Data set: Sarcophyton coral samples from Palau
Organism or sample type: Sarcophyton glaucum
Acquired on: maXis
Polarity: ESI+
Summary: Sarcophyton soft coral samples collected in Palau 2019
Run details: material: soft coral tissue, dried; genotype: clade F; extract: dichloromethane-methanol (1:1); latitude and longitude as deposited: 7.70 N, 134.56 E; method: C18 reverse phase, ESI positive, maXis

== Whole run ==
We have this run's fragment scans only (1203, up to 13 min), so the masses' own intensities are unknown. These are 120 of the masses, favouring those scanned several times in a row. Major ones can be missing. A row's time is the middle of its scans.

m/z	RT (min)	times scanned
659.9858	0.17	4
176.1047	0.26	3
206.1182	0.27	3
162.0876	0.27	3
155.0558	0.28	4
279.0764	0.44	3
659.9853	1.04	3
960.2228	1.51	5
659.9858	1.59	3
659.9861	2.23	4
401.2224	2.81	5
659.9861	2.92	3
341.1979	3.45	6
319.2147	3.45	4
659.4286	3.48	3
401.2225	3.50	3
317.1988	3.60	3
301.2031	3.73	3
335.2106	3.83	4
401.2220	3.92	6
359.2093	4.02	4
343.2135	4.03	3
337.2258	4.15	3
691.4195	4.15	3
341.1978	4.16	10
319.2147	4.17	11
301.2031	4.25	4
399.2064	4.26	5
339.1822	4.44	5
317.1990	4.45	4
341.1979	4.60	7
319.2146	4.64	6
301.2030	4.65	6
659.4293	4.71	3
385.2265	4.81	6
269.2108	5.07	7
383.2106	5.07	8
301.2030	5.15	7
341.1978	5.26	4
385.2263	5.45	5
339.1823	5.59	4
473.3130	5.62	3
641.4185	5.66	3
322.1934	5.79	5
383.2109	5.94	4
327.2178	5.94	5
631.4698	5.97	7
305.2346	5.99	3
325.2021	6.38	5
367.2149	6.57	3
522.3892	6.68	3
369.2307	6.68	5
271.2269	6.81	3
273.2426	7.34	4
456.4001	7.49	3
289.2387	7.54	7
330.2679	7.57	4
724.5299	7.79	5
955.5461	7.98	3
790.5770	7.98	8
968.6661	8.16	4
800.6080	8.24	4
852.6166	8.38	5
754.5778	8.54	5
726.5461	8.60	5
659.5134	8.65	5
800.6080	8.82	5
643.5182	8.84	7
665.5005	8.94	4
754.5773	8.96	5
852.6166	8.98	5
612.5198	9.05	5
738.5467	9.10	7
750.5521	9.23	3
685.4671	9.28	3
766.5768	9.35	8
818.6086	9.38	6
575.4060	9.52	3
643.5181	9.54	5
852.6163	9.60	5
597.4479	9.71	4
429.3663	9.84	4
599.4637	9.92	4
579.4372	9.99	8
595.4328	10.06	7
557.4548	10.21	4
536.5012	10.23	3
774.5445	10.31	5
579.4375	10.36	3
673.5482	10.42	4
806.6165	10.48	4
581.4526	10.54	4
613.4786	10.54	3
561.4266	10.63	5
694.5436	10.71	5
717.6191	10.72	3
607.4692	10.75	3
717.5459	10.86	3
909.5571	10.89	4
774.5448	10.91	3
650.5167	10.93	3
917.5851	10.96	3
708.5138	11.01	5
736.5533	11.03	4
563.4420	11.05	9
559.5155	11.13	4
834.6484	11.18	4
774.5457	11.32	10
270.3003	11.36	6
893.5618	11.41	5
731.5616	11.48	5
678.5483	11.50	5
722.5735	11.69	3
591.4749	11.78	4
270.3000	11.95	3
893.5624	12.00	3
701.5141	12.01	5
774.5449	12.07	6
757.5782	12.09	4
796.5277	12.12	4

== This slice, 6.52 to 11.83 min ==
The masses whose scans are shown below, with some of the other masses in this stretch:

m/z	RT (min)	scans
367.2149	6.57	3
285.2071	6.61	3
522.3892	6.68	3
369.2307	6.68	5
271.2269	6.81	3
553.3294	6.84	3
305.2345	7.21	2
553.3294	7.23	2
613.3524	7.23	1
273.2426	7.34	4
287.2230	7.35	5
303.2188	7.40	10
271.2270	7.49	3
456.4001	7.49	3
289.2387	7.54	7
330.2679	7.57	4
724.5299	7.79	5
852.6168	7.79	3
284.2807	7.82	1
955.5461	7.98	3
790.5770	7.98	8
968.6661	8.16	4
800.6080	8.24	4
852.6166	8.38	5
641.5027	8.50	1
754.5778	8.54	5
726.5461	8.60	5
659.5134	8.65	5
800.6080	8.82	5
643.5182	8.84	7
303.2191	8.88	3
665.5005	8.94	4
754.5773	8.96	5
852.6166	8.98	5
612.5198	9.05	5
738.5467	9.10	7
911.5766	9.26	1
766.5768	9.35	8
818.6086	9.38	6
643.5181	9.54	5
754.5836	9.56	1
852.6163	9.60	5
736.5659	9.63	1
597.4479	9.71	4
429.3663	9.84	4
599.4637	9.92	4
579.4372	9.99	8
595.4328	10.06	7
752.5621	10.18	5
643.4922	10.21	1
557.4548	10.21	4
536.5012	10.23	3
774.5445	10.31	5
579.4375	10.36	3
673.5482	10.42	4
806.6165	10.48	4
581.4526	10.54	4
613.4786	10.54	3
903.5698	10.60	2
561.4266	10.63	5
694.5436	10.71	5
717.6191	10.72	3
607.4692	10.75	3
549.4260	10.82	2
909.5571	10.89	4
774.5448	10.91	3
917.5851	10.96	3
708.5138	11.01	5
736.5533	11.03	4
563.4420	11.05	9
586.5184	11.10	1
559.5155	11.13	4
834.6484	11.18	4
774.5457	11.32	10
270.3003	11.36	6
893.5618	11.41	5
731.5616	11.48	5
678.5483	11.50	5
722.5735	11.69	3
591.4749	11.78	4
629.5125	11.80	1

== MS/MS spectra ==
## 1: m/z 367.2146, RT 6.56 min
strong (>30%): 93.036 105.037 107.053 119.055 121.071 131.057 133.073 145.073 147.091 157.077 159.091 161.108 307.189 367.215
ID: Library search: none. No formula scored well. Low-mass fragments fit 161.108 C10H13N2+, 157.077 C10H9N2+.

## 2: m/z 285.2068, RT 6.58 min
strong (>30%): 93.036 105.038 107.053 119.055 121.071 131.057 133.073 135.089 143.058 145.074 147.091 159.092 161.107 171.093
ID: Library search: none. No formula scored well. Low-mass fragments fit 161.107 C10H13N2+, 159.092 C10H11N2+.

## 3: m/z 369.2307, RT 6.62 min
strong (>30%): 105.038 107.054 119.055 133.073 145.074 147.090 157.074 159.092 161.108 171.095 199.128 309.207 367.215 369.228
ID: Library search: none. No formula scored well. Low-mass fragments fit 161.108 C10H13N2+, 159.092 C10H11N2+.

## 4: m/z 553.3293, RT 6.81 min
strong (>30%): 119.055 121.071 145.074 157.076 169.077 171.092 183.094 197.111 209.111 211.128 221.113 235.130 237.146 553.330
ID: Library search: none. No formula scored well. Low-mass fragments fit 171.092 C11H11N2+, 157.076 C10H9N2+.

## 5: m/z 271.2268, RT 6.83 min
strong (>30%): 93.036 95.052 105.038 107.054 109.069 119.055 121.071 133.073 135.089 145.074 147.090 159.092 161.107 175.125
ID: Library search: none. No formula scored well.

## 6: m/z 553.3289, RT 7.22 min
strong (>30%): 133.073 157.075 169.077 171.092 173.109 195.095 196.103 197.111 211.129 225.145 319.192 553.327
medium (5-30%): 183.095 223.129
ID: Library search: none. No formula scored well.

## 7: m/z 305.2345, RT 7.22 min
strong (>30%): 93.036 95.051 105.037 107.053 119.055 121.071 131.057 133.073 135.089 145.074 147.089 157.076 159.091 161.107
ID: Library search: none. No formula scored well. Low-mass fragments fit 161.107 C10H13N2+, 159.091 C10H11N2+.

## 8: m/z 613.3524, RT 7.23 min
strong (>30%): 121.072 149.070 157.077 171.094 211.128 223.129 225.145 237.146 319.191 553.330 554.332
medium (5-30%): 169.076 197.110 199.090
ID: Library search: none. No formula scored well. Precursor loses C2H4O2 to 553.330. Low-mass fragments fit 169.076 C11H9N2+, 157.077 C10H9N2+.

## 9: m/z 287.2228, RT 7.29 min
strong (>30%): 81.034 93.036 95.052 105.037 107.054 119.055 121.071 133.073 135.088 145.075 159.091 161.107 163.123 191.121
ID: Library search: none. No formula scored well. Low-mass fragments fit 163.123 C10H15N2+, 161.107 C10H13N2+, 81.034 C5H5O+.

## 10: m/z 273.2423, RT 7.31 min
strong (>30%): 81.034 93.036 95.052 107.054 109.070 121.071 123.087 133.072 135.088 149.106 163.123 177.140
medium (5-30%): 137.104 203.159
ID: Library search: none. No formula scored well.

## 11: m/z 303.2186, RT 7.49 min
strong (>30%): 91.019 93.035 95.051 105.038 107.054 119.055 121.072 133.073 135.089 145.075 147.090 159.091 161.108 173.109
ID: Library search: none. No formula scored well. Low-mass fragments fit 159.091 C10H11N2+.

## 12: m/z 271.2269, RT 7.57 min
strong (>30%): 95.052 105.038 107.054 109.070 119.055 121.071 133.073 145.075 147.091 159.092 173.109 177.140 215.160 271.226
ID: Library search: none. No formula scored well.

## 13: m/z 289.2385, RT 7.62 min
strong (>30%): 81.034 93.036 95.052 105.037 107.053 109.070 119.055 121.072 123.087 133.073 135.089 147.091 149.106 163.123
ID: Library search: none. No formula scored well. Low-mass fragments fit 163.123 C10H15N2+, 81.034 C5H5O+.

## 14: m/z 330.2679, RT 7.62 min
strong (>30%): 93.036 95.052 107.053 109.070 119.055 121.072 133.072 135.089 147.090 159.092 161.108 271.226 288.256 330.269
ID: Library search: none. No formula scored well. Precursor loses C2H2O to 288.256.

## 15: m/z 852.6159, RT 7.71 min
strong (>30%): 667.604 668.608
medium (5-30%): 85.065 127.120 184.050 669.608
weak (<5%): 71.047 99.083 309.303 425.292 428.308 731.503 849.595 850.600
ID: Best ion formula, uncertain: C48H87NO9P+. (p = 0.52).
Peak formulas, by exact mass:
85.065 C5H9O+
667.604 C45H79O3+ (C3H8NO6P lost)

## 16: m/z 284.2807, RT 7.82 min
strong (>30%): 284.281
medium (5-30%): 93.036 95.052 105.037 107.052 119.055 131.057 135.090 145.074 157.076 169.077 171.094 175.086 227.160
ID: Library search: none. No formula scored well.

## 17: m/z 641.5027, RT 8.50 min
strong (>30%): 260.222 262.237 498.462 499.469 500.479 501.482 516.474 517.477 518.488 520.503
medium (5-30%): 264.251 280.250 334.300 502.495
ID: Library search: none. No formula scored well.

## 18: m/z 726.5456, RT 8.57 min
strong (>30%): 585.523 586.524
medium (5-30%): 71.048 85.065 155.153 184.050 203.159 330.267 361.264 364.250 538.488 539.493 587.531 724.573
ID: Best ion formula, uncertain: C41H77NO7P+. A better scan would help confirm this. (p = 0.72).
Peak formulas, by exact mass:
85.065 C5H9O+
585.523 C39H69O3+ (C2H8NO4P lost)

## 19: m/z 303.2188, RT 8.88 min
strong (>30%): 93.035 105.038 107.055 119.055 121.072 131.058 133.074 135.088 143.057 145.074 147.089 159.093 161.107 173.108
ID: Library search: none. No formula scored well.

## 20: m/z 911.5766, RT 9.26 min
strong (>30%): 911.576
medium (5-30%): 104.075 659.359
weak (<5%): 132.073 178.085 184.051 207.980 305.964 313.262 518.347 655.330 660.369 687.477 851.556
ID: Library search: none. No formula scored well. Precursor loses C2H4O2 to 851.556.

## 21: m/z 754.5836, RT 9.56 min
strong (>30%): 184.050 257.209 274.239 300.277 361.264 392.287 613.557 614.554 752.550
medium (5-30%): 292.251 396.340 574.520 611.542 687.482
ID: Best ion formula, uncertain: C43H80NO9+.

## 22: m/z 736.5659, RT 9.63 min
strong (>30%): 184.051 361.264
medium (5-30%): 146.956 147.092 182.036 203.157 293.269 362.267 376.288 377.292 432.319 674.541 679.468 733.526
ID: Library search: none. No formula scored well. Low-mass fragments fit 147.092 C9H11N2+.

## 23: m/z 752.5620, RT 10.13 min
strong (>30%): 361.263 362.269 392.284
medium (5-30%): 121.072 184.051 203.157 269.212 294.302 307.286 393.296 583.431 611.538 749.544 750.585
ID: Best ion formula, uncertain: C43H79NO7P+. A better scan would help confirm this.

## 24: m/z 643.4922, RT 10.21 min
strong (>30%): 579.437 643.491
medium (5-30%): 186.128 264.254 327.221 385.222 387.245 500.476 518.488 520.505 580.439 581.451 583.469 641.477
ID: C38H68NaO6+; most likely C38H68O6 as [M+Na]+. No structure assigned. A better scan would help confirm this. (p = 0.76).
Peak formulas, by exact mass:
583.469 C36H64NaO4+ (C2H4O2 lost)
643.491 C38H68NaO6+ precursor

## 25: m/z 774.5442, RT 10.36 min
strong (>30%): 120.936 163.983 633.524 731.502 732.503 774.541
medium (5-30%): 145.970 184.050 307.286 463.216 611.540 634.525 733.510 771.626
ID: Best ion formula, uncertain: C43H78NNaO7P+. Another ion of the same compound would help confirm this.

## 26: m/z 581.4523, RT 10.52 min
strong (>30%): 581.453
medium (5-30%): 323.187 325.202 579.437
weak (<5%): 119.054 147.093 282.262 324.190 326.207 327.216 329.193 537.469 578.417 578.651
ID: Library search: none. Ranked ion formulas (unconfirmed): C33H61N2O6+ 0.10.

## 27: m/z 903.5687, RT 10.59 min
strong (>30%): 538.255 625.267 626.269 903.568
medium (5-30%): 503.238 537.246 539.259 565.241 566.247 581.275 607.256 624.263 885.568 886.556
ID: [M+H]+ of C55H74N4O7; a weak lead is C=Cc1c(C)c2cc3nc(c4c5nc(cc6[nH]c(cc1[nH]2)c(C)c6CC)C(C)=C5C(=O)OC4(O)C(=O)OC)C(CCC(=O)OCC=C(C)CCCC(C)CCCC(C)CCCC(C)C)C3C or something close to it. A better scan would help confirm this. (p = 0.56).
Peak formulas, by exact mass:
537.246 C29H35N3O7+•
538.255 C29H36N3O7+
581.275 C34H37N4O5+
607.256 C35H35N4O6+
625.267 C35H37N4O7+
903.568 C55H75N4O7+ precursor

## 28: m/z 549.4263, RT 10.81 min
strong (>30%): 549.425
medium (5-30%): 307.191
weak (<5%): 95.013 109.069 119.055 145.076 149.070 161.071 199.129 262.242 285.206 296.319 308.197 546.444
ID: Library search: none. Ranked ion formulas (unconfirmed): C32H57N2O5+ 0.20. Low-mass fragments fit 145.076 C9H9N2+, 95.013 C5H3O2+.

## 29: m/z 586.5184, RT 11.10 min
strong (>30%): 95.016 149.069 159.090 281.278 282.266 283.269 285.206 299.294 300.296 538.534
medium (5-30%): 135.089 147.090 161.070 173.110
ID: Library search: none. No formula scored well.

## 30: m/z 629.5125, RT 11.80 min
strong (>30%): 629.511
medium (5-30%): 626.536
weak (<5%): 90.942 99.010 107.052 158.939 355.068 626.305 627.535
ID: Reads as inorganic or metal-containing ion. (p = 0.80)

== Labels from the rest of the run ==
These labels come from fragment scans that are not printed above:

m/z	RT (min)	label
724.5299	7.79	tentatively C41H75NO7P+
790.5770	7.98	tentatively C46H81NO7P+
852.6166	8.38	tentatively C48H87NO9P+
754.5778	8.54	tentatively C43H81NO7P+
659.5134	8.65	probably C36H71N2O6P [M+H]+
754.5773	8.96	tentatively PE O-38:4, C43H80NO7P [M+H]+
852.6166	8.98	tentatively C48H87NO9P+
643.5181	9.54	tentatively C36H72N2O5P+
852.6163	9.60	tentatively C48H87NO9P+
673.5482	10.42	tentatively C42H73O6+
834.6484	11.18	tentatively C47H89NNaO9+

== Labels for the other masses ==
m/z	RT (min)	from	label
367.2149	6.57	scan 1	not assigned
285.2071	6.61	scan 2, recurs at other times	not assigned (perhaps background, or a peak's tail)
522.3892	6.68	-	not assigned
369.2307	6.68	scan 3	not assigned
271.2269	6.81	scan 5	not assigned
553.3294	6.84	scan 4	not assigned
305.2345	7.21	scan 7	not assigned
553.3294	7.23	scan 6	not assigned
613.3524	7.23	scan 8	not assigned
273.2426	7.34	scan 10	not assigned
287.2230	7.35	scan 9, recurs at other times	not assigned (perhaps background, or a peak's tail)
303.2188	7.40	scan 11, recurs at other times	not assigned (perhaps background, or a peak's tail)
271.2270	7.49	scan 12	not assigned
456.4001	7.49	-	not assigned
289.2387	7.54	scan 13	not assigned
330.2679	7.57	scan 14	not assigned
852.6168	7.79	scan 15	tentatively C48H87NO9P+
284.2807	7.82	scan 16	not assigned
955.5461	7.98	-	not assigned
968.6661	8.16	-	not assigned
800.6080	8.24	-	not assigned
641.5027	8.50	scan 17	not assigned
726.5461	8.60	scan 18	tentatively C41H77NO7P+
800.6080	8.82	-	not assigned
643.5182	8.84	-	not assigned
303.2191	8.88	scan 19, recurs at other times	not assigned (perhaps background, or a peak's tail)
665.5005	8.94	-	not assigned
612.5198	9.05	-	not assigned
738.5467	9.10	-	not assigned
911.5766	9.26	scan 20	not assigned
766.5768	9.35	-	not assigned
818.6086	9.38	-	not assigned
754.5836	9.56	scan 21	tentatively C43H80NO9+
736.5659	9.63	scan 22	not assigned
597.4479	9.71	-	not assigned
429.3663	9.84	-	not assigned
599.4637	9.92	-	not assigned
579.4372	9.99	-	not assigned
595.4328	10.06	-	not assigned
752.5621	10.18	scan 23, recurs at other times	tentatively C43H79NO7P+ (perhaps background, or a peak's tail)
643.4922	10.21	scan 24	probably C38H68O6 [M+Na]+
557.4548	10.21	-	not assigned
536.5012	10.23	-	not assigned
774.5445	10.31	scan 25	tentatively C43H78NNaO7P+
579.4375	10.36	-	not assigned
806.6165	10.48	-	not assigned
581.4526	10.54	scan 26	not assigned
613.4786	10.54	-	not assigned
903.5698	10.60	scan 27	tentatively C=Cc1c(C)c2cc3nc(c4c5nc(cc6[nH]c(cc1[nH]2)c(C)c6CC)C(C)=C5C(=O)OC4(O)C(=O)OC)C(CCC(=O)OCC=C(C)CCCC(C)CCCC(C)CCCC(C)C)C3C or an isomer, C55H74N4O7 [M+H]+
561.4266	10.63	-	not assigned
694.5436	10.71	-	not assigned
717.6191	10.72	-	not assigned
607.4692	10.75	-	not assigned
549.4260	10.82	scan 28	not assigned
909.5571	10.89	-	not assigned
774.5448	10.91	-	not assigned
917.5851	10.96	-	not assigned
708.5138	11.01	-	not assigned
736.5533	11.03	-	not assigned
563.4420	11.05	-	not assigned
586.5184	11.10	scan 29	not assigned
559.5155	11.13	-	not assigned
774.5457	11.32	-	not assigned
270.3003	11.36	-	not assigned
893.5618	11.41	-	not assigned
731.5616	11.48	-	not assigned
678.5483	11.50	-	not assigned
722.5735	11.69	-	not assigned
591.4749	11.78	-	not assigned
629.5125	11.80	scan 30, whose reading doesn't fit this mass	not assigned